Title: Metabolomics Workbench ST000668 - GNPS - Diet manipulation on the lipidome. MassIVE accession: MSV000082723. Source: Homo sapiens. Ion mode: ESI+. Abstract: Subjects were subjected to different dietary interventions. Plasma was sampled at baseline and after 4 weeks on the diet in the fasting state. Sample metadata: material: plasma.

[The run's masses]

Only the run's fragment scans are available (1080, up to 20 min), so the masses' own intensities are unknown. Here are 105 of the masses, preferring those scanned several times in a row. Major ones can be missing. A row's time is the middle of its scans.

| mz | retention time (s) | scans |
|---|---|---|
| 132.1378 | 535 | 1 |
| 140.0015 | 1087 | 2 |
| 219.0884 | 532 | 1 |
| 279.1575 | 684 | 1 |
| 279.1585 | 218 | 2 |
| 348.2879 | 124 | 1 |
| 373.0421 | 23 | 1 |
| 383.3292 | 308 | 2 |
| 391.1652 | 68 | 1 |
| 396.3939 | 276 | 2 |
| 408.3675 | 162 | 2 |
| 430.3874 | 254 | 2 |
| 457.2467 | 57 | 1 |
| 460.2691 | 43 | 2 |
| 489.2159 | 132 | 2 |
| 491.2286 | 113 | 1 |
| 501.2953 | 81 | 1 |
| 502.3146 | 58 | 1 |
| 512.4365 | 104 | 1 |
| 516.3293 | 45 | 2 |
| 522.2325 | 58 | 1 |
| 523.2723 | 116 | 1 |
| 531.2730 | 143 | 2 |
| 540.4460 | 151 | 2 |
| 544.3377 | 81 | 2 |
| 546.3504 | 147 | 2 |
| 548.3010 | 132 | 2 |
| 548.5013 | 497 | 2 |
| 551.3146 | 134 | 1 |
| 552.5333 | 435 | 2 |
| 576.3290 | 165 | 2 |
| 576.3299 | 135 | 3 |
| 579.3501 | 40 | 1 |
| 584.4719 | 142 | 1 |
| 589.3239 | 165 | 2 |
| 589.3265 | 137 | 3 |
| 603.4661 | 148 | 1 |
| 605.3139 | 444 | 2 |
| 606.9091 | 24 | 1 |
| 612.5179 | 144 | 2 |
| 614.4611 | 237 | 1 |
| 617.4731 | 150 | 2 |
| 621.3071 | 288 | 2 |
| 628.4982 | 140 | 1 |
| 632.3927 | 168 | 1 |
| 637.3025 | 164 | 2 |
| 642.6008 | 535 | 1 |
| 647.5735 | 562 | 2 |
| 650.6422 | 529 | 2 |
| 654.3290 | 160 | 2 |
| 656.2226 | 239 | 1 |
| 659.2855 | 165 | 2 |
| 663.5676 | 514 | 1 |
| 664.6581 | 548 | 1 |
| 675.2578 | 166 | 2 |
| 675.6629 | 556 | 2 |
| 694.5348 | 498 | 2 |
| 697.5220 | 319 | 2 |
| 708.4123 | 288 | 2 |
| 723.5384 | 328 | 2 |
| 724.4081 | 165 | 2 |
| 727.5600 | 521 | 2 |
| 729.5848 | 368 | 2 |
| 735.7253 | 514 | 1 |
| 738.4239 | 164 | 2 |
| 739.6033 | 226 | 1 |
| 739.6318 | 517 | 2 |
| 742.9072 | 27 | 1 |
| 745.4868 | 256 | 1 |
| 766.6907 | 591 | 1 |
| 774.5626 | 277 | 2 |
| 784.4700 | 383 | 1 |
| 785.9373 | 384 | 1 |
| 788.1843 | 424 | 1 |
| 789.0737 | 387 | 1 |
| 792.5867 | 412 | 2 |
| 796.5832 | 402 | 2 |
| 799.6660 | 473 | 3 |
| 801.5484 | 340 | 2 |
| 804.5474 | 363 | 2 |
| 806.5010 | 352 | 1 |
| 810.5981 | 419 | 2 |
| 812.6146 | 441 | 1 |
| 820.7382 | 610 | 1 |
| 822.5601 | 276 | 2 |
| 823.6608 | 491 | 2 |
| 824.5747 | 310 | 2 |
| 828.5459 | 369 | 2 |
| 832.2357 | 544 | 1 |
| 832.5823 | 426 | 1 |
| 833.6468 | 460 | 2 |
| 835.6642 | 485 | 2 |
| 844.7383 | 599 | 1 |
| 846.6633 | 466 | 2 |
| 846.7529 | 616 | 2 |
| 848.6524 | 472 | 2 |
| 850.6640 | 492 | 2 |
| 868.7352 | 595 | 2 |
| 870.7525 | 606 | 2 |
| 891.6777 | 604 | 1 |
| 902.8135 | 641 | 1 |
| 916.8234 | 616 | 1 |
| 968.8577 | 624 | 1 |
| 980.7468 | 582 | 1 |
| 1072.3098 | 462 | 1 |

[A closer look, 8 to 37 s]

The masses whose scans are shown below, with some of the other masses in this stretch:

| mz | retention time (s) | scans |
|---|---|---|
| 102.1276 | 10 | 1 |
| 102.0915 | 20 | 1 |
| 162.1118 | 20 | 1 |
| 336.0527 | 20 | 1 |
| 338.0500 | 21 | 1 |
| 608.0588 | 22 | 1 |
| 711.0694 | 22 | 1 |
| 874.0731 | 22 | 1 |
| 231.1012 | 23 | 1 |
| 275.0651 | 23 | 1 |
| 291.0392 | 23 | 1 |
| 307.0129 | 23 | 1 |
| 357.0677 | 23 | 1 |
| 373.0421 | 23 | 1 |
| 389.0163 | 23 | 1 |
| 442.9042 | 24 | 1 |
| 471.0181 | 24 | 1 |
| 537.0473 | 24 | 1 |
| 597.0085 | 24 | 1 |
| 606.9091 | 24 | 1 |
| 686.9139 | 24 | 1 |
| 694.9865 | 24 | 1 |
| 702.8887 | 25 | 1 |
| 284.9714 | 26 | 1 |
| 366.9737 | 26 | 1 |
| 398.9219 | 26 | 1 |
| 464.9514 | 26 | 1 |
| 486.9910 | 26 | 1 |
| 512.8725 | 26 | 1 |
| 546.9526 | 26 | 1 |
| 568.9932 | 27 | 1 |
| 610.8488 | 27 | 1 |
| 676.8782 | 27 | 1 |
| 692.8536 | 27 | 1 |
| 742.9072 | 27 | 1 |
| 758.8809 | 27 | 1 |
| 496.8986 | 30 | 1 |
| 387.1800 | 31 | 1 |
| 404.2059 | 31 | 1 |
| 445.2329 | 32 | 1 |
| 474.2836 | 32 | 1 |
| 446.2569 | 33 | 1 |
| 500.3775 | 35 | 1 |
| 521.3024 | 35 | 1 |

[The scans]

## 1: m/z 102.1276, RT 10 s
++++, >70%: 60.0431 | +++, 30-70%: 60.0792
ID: Best ion formula, uncertain: C6H16N+. Much of the strong signal is not assigned to this ion.

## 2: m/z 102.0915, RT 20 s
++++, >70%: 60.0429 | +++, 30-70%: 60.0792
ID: Best ion formula, uncertain: C5H12NO+. Much of the strong signal is not assigned to this ion.

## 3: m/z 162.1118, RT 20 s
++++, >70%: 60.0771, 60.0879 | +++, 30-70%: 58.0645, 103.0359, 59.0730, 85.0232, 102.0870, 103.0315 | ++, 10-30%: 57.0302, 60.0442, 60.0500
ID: Composition C7H16NO3+; not identified further.

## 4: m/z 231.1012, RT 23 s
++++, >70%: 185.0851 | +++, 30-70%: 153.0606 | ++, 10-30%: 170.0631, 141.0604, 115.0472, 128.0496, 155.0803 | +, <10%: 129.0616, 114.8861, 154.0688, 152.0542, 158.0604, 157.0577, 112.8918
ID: Best ion formula, uncertain: C14H15O3+. The call may need more than this one scan. Much of the strong signal is not assigned to this ion.

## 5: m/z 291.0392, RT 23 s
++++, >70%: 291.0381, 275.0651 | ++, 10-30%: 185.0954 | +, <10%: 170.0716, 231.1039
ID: Probably not a sample metabolite as such: calcium adduct ion, CaC9H15O8+.

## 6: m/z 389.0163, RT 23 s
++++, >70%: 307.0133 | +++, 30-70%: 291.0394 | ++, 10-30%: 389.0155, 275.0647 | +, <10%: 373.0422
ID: Mass differences fit H3PO4 to 291.0394. Ranked ion formulas (unconfirmed): C18H14ClN2O2S2+, score 0.09. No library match.

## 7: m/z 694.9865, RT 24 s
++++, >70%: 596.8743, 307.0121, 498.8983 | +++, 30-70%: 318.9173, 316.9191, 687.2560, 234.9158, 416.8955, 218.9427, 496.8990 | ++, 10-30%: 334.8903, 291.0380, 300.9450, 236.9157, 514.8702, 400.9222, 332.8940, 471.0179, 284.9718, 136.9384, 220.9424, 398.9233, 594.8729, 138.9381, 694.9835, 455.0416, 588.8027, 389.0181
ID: Likely inorganic or metal-containing ion.

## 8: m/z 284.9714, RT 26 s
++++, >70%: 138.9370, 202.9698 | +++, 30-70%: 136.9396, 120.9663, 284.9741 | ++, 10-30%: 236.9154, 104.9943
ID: Likely inorganic or metal-containing ion.

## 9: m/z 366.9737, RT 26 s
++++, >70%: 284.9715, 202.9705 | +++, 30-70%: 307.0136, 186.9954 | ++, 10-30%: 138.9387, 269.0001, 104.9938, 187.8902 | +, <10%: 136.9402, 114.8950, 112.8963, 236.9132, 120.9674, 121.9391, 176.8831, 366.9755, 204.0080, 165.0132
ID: Likely inorganic or metal-containing ion.

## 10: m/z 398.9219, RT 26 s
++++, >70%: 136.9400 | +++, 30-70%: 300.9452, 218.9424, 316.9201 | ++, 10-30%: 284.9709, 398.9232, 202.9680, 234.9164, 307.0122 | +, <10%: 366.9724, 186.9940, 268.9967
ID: Likely inorganic or metal-containing ion.

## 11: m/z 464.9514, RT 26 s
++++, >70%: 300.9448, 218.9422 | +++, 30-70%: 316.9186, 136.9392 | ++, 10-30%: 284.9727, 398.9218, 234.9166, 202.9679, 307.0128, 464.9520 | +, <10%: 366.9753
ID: Likely inorganic or metal-containing ion.

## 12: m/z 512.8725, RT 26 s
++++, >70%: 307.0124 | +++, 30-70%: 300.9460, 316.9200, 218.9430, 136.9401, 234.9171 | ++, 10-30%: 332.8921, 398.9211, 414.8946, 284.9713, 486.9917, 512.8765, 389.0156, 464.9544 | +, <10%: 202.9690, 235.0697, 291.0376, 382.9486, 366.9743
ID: Likely inorganic or metal-containing ion.

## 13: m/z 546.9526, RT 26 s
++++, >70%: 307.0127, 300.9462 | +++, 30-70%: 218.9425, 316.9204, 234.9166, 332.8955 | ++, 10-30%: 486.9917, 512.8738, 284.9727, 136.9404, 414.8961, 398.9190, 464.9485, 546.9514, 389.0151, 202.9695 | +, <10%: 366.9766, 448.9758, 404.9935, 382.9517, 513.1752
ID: Likely inorganic or metal-containing ion.

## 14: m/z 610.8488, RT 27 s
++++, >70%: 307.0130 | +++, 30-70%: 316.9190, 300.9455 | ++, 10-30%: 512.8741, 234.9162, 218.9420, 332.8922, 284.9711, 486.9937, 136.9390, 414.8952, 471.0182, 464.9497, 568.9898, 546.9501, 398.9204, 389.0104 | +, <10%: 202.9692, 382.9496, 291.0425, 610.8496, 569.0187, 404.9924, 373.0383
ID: Likely inorganic or metal-containing ion. This scan alone may not settle the call.

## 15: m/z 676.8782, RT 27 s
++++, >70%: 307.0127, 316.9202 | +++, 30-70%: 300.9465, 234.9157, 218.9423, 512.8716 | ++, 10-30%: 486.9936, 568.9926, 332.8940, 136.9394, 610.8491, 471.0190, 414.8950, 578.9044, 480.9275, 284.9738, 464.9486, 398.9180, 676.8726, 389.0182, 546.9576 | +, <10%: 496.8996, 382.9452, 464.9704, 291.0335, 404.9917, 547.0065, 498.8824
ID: Likely inorganic or metal-containing ion. This scan alone may not settle the call.

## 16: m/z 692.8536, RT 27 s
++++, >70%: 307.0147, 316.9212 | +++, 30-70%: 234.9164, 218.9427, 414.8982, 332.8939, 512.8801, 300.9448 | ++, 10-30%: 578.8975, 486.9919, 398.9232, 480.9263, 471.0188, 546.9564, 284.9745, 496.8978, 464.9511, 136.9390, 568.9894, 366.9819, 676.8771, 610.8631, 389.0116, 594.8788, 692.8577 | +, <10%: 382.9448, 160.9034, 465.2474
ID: Likely inorganic or metal-containing ion. This scan alone may not settle the call.

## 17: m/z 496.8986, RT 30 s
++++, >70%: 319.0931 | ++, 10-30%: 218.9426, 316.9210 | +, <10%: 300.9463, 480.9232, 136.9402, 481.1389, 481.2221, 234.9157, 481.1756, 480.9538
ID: Likely inorganic or metal-containing ion. This scan alone may not settle the call.

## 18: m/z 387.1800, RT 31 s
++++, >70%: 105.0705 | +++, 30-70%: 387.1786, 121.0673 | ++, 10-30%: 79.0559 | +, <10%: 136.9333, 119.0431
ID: [M+H]+ of C22H26O6; best candidate, uncertain: Cc1ccc(C2OC3COC(c4ccc(C)cc4)OC3C(C(O)CO)O2)cc1. This scan alone may not settle the call.
Structure candidates for C22H26O6 [M+H]+, most likely first:
  Cc1ccc(C2OC3COC(c4ccc(C)cc4)OC3C(C(O)CO)O2)cc1, p=0.56
  Cc1ccc(COC2OC3COC(c4ccc(C)cc4)OC3C(O)C2O)cc1, p=0.04
  not listed, p=0.40
Peak assignments:
  105.0705 C8H9+
  387.1786 C22H27O6+ (precursor)

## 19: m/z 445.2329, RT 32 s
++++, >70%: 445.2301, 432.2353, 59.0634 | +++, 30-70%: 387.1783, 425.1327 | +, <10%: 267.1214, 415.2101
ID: Composition C24H33N2O6+; not identified further. This ion alone may not settle the call. Much of the strong signal is not assigned to this ion.

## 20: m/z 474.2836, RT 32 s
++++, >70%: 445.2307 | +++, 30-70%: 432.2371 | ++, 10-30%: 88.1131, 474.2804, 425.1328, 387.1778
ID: Mass differences fit C3H6 to 432.2371. Small ions: 88.1131 C5H14N+. Formula: undetermined. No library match.

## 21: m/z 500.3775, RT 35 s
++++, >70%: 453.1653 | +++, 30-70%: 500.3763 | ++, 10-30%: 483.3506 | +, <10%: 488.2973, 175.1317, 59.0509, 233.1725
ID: Best ion formula, uncertain: C24H54NO9+. This scan alone may not settle the call. Much of the strong signal is not assigned to this ion.

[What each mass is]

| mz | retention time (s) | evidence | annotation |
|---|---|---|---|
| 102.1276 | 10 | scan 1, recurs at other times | tentatively C6H16N+ (the spectrum may be mixed) (perhaps background, or a peak's tail) |
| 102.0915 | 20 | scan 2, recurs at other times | tentatively C5H12NO+ (the spectrum may be mixed) (perhaps background, or a peak's tail) |
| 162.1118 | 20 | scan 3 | probably C7H16NO3+ |
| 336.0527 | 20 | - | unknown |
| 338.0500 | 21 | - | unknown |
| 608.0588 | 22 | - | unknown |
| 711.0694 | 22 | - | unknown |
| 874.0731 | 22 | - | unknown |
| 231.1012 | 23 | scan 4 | tentatively C14H15O3+ (the spectrum may be mixed) |
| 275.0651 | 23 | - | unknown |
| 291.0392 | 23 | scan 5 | probably a calcium adduct ion |
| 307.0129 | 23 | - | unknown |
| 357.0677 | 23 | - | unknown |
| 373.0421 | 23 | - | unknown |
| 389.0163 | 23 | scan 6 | unknown |
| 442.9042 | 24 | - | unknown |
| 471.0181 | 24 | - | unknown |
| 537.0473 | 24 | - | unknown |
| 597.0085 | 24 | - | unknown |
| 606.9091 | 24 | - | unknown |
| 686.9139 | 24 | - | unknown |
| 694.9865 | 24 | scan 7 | probably an inorganic or metal-containing ion |
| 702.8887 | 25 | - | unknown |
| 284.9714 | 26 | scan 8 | probably an inorganic or metal-containing ion |
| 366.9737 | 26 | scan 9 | probably an inorganic or metal-containing ion |
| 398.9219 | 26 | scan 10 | probably an inorganic or metal-containing ion |
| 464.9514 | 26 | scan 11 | probably an inorganic or metal-containing ion |
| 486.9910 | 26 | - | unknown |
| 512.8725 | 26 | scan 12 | probably an inorganic or metal-containing ion |
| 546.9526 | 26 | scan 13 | probably an inorganic or metal-containing ion |
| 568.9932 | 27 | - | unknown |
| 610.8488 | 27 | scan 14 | probably an inorganic or metal-containing ion |
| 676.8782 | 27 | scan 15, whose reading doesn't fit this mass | unknown |
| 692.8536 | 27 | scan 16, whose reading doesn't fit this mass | unknown |
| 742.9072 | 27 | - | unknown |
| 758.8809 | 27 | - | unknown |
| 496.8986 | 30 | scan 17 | probably an inorganic or metal-containing ion |
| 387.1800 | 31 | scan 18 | tentatively Cc1ccc(C2OC3COC(c4ccc(C)cc4)OC3C(C(O)CO)O2)cc1, C22H26O6 [M+H]+ |
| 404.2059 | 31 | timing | probably [M+NH4]+ of the molecule that gives 387.1800 (C22H26O6) |
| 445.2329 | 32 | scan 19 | probably C24H33N2O6+ (the spectrum may be mixed) |
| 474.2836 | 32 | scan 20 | unknown |
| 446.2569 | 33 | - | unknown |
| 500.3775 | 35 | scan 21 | tentatively C24H54NO9+ (the spectrum may be mixed) |
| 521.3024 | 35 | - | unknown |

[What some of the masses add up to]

- At 31 s, 2 masses probably come from one molecule, tentatively Cc1ccc(C2OC3COC(c4ccc(C)cc4)OC3C(C(O)CO)O2)cc1 (C22H26O6): 387.1800 [M+H]+ and 404.2059 [M+NH4]+.